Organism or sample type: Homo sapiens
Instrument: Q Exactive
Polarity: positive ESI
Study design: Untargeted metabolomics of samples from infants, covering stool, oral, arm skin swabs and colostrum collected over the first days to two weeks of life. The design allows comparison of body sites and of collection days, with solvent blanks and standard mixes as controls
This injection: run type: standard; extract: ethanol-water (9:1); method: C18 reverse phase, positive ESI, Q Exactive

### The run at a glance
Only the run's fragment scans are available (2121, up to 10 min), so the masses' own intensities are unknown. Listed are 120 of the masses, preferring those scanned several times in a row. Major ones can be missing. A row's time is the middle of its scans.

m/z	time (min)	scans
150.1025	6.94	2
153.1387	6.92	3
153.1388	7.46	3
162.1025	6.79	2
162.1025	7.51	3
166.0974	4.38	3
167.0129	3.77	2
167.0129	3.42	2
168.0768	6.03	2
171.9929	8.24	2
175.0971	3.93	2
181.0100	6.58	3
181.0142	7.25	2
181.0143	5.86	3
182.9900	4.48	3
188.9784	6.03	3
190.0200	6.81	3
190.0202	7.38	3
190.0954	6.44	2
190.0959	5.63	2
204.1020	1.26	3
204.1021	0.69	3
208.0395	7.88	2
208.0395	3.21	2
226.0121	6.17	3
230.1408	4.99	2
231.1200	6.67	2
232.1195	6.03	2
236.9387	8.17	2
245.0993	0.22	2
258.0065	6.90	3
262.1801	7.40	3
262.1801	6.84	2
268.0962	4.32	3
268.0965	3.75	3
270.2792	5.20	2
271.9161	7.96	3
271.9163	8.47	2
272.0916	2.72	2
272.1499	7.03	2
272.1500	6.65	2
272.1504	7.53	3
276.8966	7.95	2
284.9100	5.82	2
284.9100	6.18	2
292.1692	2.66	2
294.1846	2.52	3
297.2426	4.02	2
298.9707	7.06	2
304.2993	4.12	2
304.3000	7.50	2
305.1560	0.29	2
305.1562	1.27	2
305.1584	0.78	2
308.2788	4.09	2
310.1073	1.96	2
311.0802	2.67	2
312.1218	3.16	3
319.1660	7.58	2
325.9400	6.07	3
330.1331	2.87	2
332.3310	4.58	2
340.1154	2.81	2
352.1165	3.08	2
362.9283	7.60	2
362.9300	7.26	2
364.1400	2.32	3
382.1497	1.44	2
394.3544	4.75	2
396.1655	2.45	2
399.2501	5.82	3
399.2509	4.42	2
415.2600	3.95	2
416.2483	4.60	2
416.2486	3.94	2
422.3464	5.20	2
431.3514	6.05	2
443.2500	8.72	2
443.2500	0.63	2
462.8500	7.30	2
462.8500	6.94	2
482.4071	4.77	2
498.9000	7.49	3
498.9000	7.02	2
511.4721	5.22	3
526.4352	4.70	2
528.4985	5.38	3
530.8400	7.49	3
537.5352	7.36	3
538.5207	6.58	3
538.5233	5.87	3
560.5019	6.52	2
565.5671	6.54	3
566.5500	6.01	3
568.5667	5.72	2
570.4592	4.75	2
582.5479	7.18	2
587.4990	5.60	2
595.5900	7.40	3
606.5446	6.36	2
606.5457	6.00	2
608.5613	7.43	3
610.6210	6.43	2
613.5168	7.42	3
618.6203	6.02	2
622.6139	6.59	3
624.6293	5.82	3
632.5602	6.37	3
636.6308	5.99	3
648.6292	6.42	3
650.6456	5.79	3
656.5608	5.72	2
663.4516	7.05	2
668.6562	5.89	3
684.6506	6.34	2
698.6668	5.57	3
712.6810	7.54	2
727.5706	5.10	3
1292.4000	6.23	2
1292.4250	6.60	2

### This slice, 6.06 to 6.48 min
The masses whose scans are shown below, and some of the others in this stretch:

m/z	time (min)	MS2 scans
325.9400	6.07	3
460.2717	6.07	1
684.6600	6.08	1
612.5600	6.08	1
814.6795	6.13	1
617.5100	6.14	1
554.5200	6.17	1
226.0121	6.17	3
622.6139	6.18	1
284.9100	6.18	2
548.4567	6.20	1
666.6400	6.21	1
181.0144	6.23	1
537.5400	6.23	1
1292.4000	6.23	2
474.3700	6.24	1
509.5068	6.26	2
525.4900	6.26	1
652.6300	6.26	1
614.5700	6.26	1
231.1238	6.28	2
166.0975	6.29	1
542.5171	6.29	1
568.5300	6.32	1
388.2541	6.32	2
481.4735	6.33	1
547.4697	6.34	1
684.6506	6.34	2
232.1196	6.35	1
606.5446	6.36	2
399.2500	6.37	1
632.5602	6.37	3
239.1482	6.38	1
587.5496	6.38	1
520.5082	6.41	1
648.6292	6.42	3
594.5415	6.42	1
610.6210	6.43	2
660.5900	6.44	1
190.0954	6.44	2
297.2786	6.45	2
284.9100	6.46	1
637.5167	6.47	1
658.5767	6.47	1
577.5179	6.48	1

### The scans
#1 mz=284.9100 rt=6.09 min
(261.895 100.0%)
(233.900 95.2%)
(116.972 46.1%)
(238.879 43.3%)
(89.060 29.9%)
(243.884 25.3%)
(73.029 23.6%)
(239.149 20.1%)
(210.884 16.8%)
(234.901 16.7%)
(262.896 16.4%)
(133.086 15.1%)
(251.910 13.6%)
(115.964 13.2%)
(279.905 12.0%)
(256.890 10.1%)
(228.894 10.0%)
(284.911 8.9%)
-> Reads as inorganic or metal-containing ion.

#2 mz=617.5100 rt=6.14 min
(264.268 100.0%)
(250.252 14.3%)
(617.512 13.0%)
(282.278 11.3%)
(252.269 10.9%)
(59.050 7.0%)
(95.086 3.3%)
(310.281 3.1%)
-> Low-mass fragments fit 59.050 C3H7O+. Candidate ion formulas, none certain: C34H69N2O7+ 0.36.

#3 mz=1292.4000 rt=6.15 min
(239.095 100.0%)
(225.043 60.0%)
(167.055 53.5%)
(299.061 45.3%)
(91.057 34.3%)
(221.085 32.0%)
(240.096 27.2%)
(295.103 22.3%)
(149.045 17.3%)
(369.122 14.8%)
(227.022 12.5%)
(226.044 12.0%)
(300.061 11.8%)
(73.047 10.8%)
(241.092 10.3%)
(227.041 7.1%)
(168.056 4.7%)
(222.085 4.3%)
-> Reads as siloxane background ion.

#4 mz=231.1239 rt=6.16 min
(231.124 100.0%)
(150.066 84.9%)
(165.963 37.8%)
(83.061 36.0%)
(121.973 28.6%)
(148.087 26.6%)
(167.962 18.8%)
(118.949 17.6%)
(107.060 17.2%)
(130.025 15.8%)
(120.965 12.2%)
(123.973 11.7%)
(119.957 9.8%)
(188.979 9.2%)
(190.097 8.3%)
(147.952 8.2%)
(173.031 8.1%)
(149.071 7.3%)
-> Ion C12H15N4O+, likely [M+H]+ of C12H14N4O; structure open. A better scan would help confirm this.
Annotated peaks: 83.061 C4H7N2+; 107.060 C6H7N2+; 148.087 C8H10N3+ (loss of C4H5NO); 149.071 C8H9N2O+ (loss of C4H6N2); 150.066 C7H8N3O+ (loss of C5H7N); 190.097 C10H12N3O+ (loss of C2H3N); 231.124 C12H15N4O+ (precursor)

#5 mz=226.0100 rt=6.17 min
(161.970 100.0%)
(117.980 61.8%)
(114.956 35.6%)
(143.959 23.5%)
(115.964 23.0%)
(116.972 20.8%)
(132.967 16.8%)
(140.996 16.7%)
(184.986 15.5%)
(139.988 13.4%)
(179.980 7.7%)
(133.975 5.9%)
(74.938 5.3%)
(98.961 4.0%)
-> Reads as inorganic or metal-containing ion.

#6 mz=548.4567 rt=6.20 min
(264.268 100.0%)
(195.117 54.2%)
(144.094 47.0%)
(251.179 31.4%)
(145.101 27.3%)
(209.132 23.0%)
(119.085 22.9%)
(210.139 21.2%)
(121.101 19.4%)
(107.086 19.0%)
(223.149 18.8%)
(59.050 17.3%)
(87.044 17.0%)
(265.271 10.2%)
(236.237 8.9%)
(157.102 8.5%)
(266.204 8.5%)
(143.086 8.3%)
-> Low-mass fragments fit 157.102 C12H13+, 145.101 C11H13+, 143.086 C11H11+, 121.101 C9H13+, 119.085 C9H11+, 107.086 C8H11+, 87.044 C4H7O2+, 59.050 C3H7O+. Candidate ion formulas, none certain: C36H58N3O+ 0.15.

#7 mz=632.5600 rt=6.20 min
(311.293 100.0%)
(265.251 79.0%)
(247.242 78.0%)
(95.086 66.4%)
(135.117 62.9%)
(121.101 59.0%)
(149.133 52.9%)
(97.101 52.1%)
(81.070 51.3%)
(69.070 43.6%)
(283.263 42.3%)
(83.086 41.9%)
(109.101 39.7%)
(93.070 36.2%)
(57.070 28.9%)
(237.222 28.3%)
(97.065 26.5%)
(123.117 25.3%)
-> Probably Cer 38:1;O3, C38H75NO4, as [M+Na]+. This ion alone may not settle the call.
Annotated peaks: 57.070 C4H9+; 69.070 C5H9+; 81.070 C6H9+; 83.086 C6H11+; 93.070 C7H9+; 95.086 C7H11+; 97.065 C6H9O+; 97.101 C7H13+; 109.101 C8H13+; 121.101 C9H13+; 123.117 C9H15+; 135.117 C10H15+; 149.133 C11H17+; 237.222 C16H29O+; 247.242 C18H31+; 283.263 C18H35O2+; 311.293 C20H39O2+

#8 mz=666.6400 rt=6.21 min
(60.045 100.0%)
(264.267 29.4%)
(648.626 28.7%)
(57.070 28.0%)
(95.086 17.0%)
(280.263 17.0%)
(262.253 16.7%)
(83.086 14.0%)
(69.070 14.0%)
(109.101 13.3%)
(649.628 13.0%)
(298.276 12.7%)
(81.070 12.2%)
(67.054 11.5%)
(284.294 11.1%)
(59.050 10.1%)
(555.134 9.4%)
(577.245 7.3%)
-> Tentative composition C42H84NO4+.
Annotated peaks: 57.070 C4H9+; 59.050 C3H7O+; 60.045 C2H6NO+; 67.054 C5H7+; 69.070 C5H9+; 81.070 C6H9+; 83.086 C6H11+; 95.086 C7H11+; 109.101 C8H13+; 262.253 C18H32N+; 264.267 C18H34N+; 280.263 C18H34NO+; 284.294 C18H38NO+; 298.276 C18H36NO2+; 648.626 C42H82NO3+ (loss of H2O)

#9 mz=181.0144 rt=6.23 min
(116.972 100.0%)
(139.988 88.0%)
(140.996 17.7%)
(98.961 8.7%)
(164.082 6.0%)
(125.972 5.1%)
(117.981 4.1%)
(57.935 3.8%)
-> Reads as inorganic or metal-containing ion.

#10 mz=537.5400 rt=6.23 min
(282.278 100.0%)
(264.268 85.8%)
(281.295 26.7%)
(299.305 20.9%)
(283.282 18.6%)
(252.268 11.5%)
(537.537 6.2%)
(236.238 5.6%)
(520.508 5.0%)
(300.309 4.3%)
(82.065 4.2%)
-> Tentative composition C34H69N2O2+.
Annotated peaks: 82.065 C5H8N+; 236.238 C16H30N+; 252.268 C17H34N+; 264.268 C18H34N+; 281.295 C18H37N2+; 282.278 C18H36NO+; 299.305 C18H39N2O+; 520.508 C34H66NO2+ (loss of NH3); 537.537 C34H69N2O2+ (precursor)
Possible structures for C34H68N2O2 [M+H]+ (probability): N-[2-(hexadecanoylamino)ethyl]hexadecanamide, CCCCCCCCCCCCCCCC(=O)NCCNC(=O)CCCCCCCCCCCCCCC 0.33; N-(2-aminoethyl)-N-hexadecanoylhexadecanamide, CCCCCCCCCCCCCCCC(=O)N(CCN)C(=O)CCCCCCCCCCCCCCC 0.04; none of these 0.63

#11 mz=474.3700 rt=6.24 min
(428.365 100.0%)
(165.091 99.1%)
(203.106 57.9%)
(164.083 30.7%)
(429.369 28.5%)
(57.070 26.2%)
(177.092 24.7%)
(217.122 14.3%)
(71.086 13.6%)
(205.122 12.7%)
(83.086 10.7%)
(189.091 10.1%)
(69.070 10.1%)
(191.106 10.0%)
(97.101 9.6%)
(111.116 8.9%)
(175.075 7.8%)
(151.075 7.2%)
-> Precursor loses CH2O2 to 428.365. Candidate ion formulas, none certain: C28H48N3O3+ 0.52. The first would be C28H47N3O3 as [M+H]+. Under C28H48N3O3+: assigned ions: 428.365 C27H46N3O+, 217.122 C14H17O2+, 205.122 C13H17O2+, 203.106 C13H15O2+, 191.106 C12H15O2+, 189.091 C12H13O2+, 177.092 C11H13O2+, 175.075 C11H11O2+, 165.091 C10H13O2+, 151.075 C9H11O2+, 111.116 C8H15+, 97.101 C7H13+, 83.086 C6H11+, 71.086 C5H11+, 69.070 C5H9+, 57.070 C4H9+.

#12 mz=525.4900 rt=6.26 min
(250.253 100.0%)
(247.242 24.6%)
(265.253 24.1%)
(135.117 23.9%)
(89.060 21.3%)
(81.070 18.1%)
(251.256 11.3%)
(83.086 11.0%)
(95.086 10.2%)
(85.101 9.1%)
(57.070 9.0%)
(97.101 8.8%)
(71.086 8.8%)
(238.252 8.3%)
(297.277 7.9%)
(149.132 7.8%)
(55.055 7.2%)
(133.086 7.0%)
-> Low-mass fragments fit 149.132 C11H17+, 135.117 C10H15+, 97.101 C7H13+, 95.086 C7H11+, 89.060 C4H9O2+, 85.101 C6H13+, 83.086 C6H11+, 81.070 C6H9+, 71.086 C5H11+, 57.070 C4H9+, 55.055 C4H7+. Possible markers: 89.060 (polyethylene glycol unit).

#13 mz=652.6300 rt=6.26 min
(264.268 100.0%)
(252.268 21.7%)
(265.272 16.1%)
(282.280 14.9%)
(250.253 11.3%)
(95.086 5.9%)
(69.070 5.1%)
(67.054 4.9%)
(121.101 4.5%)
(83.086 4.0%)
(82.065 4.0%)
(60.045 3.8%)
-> Ion C41H82NO4+, likely [M+H]+ of C41H81NO4; structure open.
Annotated peaks: 67.054 C5H7+; 69.070 C5H9+; 83.086 C6H11+; 95.086 C7H11+; 121.101 C9H13+; 250.253 C17H32N+; 252.268 C17H34N+; 264.268 C18H34N+; 282.280 C18H36NO+

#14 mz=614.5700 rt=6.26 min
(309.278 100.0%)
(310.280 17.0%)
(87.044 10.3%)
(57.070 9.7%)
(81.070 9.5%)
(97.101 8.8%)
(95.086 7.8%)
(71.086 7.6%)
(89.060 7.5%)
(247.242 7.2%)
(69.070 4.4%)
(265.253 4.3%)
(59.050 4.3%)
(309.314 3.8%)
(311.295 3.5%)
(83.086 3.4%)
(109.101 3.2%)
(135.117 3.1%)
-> Tentative composition C37H76NO5+.
Annotated peaks: 57.070 C4H9+; 59.050 C3H7O+; 69.070 C5H9+; 71.086 C5H11+; 81.070 C6H9+; 87.044 C4H7O2+; 95.086 C7H11+; 97.101 C7H13+; 247.242 C18H31+; 265.253 C18H33O+; 309.278 C20H37O2+

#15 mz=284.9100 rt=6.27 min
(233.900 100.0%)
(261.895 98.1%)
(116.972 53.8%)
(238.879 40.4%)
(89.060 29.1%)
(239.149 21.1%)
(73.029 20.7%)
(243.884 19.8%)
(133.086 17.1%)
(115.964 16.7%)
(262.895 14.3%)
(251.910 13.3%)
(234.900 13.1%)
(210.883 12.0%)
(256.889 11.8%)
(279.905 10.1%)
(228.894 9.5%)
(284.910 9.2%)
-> Reads as inorganic or metal-containing ion.

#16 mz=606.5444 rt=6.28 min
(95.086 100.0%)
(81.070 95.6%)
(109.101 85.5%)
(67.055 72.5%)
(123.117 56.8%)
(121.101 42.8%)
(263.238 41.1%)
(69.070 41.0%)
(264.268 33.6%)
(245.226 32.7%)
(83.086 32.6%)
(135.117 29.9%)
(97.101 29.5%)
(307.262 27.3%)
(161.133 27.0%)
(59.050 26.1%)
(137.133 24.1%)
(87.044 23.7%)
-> Tentative composition C38H72NO4+. A better scan would help confirm this.
Annotated peaks: 59.050 C3H7O+; 67.055 C5H7+; 69.070 C5H9+; 81.070 C6H9+; 83.086 C6H11+; 87.044 C4H7O2+; 95.086 C7H11+; 97.101 C7H13+; 109.101 C8H13+; 121.101 C9H13+; 123.117 C9H15+; 135.117 C10H15+; 137.133 C10H17+; 161.133 C12H17+; 245.226 C18H29+; 263.238 C18H31O+; 264.268 C18H34N+; 307.262 C20H35O2+

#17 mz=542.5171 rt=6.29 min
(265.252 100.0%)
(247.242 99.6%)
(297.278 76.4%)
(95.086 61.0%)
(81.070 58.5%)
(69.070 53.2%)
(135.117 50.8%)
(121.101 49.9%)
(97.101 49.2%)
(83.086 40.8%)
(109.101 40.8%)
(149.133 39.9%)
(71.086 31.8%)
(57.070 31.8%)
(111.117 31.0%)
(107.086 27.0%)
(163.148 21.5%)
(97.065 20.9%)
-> Low-mass fragments fit 163.148 C12H19+, 149.133 C11H17+, 135.117 C10H15+, 121.101 C9H13+, 111.117 C8H15+, 109.101 C8H13+, 107.086 C8H11+, 97.101 C7H13+, 95.086 C7H11+, 83.086 C6H11+, 81.070 C6H9+, 71.086 C5H11+, 69.070 C5H9+, 57.070 C4H9+. Candidate ion formulas, none certain: C33H68NO4+ 0.44.

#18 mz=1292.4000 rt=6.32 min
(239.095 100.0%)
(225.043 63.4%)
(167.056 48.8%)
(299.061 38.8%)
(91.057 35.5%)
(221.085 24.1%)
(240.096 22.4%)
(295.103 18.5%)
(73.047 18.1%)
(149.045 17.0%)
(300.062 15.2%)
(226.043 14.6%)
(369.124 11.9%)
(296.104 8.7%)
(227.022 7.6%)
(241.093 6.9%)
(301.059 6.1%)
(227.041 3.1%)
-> Reads as siloxane background ion.

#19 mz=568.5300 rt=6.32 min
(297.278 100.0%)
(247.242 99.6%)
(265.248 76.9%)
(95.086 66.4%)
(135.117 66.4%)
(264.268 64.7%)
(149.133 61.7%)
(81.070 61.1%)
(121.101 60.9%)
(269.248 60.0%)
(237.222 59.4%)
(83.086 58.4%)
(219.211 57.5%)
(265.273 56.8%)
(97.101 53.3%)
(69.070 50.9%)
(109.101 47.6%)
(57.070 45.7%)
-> The ion is C35H70NO4+.
Annotated peaks: 57.070 C4H9+; 69.070 C5H9+; 81.070 C6H9+; 83.086 C6H11+; 95.086 C7H11+; 97.101 C7H13+; 109.101 C8H13+; 121.101 C9H13+; 135.117 C10H15+; 149.133 C11H17+; 219.211 C16H27+; 237.222 C16H29O+; 247.242 C18H31+; 264.268 C18H34N+; 269.248 C17H33O2+; 297.278 C19H37O2+

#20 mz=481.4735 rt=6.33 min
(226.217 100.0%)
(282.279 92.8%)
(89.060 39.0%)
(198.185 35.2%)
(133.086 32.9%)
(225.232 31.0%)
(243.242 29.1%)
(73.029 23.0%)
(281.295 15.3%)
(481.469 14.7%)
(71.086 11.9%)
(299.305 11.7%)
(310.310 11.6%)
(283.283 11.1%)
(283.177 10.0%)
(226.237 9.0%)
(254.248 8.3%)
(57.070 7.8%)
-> Ion C30H61N2O2+, likely [M+H]+ of C30H60N2O2; structure open.
Annotated peaks: 57.070 C4H9+; 71.086 C5H11+; 73.029 C3H5O2+; 198.185 C12H24NO+; 225.232 C14H29N2+; 226.217 C14H28NO+; 243.242 C14H31N2O+; 254.248 C16H32NO+; 281.295 C18H37N2+; 282.279 C18H36NO+; 299.305 C18H39N2O+; 310.310 C20H40NO+; 481.469 C30H61N2O2+ (precursor)
Possible structures for C30H60N2O2 [M+H]+ (probability): CCCCCCCCCCCCCCCC(=O)NCCNC(=O)CCCCCCCCCCC (in silico) 0.16; none of these 0.84

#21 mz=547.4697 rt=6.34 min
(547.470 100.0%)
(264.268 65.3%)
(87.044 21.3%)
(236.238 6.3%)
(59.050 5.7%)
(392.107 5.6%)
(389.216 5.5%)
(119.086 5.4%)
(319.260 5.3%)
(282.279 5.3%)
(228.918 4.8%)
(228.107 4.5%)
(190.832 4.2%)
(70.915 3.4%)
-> Low-mass fragments fit 119.086 C9H11+, 87.044 C4H7O2+, 59.050 C3H7O+.

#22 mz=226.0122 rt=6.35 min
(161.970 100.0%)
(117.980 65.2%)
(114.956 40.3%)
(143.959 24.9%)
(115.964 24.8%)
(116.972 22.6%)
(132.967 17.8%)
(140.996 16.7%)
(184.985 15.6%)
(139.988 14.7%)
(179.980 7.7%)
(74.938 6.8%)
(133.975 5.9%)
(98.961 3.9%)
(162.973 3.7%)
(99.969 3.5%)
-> Reads as inorganic or metal-containing ion.

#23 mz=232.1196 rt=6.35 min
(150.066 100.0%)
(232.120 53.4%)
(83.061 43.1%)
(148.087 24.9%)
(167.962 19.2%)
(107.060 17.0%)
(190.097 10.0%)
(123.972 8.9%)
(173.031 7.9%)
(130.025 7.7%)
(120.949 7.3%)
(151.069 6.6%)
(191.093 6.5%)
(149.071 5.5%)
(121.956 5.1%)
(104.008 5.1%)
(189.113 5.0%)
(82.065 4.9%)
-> Ion C11H14N5O+, likely [M+H]+ of C11H13N5O; structure open.
Annotated peaks: 82.065 C5H8N+; 83.061 C4H7N2+; 107.060 C6H7N2+; 148.087 C8H10N3+ (loss of C3H4N2O); 149.071 C8H9N2O+ (loss of C3H5N3); 150.066 C7H8N3O+ (loss of C4H6N2); 189.113 C10H13N4+ (loss of HNCO); 190.097 C10H12N3O+ (loss of CH2N2); 191.093 C9H11N4O+ (loss of C2H3N); 232.120 C11H14N5O+ (precursor)

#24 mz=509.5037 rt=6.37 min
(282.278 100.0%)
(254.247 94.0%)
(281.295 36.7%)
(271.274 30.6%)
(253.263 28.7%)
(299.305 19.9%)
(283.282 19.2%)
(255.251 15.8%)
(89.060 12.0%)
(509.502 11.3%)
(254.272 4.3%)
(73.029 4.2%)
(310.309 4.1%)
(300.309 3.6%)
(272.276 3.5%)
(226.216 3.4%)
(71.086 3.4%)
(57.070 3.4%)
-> Likely N-[2-(tetradecanoylamino)ethyl]hexadecanamide, CCCCCCCCCCCCCCCC(=O)NCCNC(=O)CCCCCCCCCCCCC or a close isomer (C32H64N2O2, [M+H]+).
Annotated peaks: 73.029 C3H5O2+; 253.263 C16H33N2+; 254.247 C16H32NO+; 271.274 C16H35N2O+; 281.295 C18H37N2+; 282.278 C18H36NO+; 299.305 C18H39N2O+; 310.309 C20H40NO+; 509.502 C32H65N2O2+ (precursor)

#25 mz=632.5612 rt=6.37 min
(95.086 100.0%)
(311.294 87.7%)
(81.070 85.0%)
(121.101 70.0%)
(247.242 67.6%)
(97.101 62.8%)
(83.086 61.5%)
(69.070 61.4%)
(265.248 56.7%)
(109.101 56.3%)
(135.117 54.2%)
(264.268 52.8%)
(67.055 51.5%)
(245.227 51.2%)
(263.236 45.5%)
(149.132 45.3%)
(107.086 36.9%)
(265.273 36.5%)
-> Candidate ion formulas, none certain: C40H74NO4+ 0.66. The first would be C40H70O4 as [M+NH4]+. Under C40H74NO4+: assigned product ions: 311.294 C20H39O2+, 264.268 C18H34N+, 263.236 C18H31O+, 247.242 C18H31+, 245.227 C18H29+, 149.132 C11H17+, 135.117 C10H15+, 121.101 C9H13+, 109.101 C8H13+, 107.086 C8H11+, 97.101 C7H13+, 95.086 C7H11+, 83.086 C6H11+, 81.070 C6H9+, 69.070 C5H9+, 67.055 C5H7+.

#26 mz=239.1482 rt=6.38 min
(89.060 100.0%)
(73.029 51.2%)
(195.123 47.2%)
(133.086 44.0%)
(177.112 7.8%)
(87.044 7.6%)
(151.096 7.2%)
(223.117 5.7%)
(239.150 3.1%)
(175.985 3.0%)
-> [M+H]+ of C10H22O6, probably pentaethylene glycol, OCCOCCOCCOCCOCCO.
Annotated peaks: 73.029 C3H5O2+; 87.044 C4H7O2+; 89.060 C4H9O2+ from *CCOCCO; 133.086 C6H13O3+ from *CCOCCOCCO; 151.096 C6H15O4+ from *OCCOCCOCCO; 177.112 C8H17O4+ from *CCOCCOCCOCCO; 195.123 C8H19O5+ (loss of C2H4O); 223.117 C9H19O6+ (loss of CH4); 239.150 C10H23O6+ (precursor)
Possible structures for C10H22O6 [M+H]+ (probability): pentaethylene glycol, OCCOCCOCCOCCOCCO 0.88; none of these 0.12

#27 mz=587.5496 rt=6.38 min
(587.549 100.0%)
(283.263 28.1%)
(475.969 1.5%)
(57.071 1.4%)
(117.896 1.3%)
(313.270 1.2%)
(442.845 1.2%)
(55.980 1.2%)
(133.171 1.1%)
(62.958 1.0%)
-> Tentatively N-[2-(hexadecanoylamino)ethyl]octadecanamide, CCCCCCCCCCCCCCCCCC(=O)NCCNC(=O)CCCCCCCCCCCCCCC or a related isomer (C36H72N2O2, [M+Na]+). This ion alone may not settle the call.
Annotated peaks: 57.071 C4H9+; 283.263 C18H35O2+; 587.549 C36H72N2NaO2+ (precursor)

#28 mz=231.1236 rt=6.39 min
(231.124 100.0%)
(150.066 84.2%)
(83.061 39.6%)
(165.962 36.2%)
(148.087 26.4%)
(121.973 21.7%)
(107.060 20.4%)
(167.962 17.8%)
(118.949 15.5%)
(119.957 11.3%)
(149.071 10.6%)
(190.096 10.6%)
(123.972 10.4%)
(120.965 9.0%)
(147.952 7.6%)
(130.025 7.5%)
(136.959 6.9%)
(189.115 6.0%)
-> Ion C12H15N4O+, likely [M+H]+ of C12H14N4O; structure open. A better scan would help confirm this.
Annotated peaks: 83.061 C4H7N2+; 107.060 C6H7N2+; 148.087 C8H10N3+ (loss of C4H5NO); 149.071 C8H9N2O+ (loss of C4H6N2); 150.066 C7H8N3O+ (loss of C5H7N); 190.096 C10H12N3O+ (loss of C2H3N); 231.124 C12H15N4O+ (precursor)

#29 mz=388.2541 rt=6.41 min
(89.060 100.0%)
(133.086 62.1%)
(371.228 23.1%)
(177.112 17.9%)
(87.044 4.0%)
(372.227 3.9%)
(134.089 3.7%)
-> [M+NH4]+ of C16H34O9, probably Octaethylene glycol, OCCOCCOCCOCCOCCOCCOCCOCCO.
Annotated peaks: 89.060 C4H9O2+ from *CCOCCO; 133.086 C6H13O3+ from *CCOCCOCCO; 177.112 C8H17O4+ from *CCOCCOCCOCCO; 371.228 C16H35O9+ (loss of NH3)
Possible structures for C16H34O9 [M+NH4]+ (probability): Octaethylene glycol, OCCOCCOCCOCCOCCOCCOCCOCCO 0.90; none of these 0.10

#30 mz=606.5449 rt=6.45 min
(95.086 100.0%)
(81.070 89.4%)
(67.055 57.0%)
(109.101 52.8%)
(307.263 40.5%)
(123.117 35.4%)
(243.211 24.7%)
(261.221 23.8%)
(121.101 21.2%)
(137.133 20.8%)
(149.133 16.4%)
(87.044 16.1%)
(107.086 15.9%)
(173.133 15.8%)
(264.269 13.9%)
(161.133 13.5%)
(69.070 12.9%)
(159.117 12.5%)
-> Ion C38H72NO4+, likely [M+NH4]+ of C38H68O4; structure open. A better scan would help confirm this.
Annotated peaks: 67.055 C5H7+; 69.070 C5H9+; 81.070 C6H9+; 87.044 C4H7O2+; 95.086 C7H11+; 107.086 C8H11+; 109.101 C8H13+; 121.101 C9H13+; 123.117 C9H15+; 137.133 C10H17+; 149.133 C11H17+; 159.117 C12H15+; 161.133 C12H17+; 173.133 C13H17+; 243.211 C18H27+; 261.221 C18H29O+; 264.269 C18H34N+; 307.263 C20H35O2+

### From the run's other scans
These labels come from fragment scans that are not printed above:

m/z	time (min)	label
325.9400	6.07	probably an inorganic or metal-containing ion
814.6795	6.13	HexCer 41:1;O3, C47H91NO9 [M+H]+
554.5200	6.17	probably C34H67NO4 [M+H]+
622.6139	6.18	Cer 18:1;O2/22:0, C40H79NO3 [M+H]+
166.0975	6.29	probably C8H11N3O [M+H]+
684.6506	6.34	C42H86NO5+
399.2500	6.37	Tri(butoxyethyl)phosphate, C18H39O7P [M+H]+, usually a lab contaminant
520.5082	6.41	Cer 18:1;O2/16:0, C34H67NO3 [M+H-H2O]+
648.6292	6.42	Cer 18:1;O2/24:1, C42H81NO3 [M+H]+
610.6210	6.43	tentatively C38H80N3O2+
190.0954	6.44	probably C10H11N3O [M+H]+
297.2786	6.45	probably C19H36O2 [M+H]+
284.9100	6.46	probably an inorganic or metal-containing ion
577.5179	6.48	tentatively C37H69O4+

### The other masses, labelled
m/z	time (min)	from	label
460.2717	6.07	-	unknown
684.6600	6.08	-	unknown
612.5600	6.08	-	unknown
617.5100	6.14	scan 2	unknown
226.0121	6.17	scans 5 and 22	probably an inorganic or metal-containing ion
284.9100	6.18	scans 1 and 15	probably an inorganic or metal-containing ion
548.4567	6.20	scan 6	unknown
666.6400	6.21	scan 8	tentatively C42H84NO4+
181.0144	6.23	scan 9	probably an inorganic or metal-containing ion
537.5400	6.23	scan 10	tentatively C34H69N2O2+
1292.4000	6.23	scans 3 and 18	probably a siloxane background ion
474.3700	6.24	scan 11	unknown
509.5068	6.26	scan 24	likely N-[2-(tetradecanoylamino)ethyl]hexadecanamide or an isomer, C32H64N2O2 [M+H]+, usually a lab contaminant
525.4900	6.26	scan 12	unknown
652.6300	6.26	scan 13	probably C41H81NO4 [M+H]+
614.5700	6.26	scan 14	tentatively C37H76NO5+
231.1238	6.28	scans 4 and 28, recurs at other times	probably C12H14N4O [M+H]+ (perhaps background, or a peak's tail)
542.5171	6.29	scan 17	unknown
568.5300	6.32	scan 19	C35H70NO4+
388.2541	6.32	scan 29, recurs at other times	likely Octaethylene glycol, C16H34O9 [M+NH4]+, usually a lab contaminant (perhaps background, or a peak's tail)
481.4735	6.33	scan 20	probably C30H60N2O2 [M+H]+
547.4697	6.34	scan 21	unknown
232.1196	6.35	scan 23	probably C11H13N5O [M+H]+
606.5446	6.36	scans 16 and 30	probably C38H68O4 [M+NH4]+
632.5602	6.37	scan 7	likely Cer 38:1;O3, C38H75NO4 [M+Na]+
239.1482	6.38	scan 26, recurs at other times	likely pentaethylene glycol, C10H22O6 [M+H]+, usually a lab contaminant (perhaps background, or a peak's tail)
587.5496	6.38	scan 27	tentatively N-[2-(hexadecanoylamino)ethyl]octadecanamide or an isomer, C36H72N2O2 [M+Na]+, usually a lab contaminant
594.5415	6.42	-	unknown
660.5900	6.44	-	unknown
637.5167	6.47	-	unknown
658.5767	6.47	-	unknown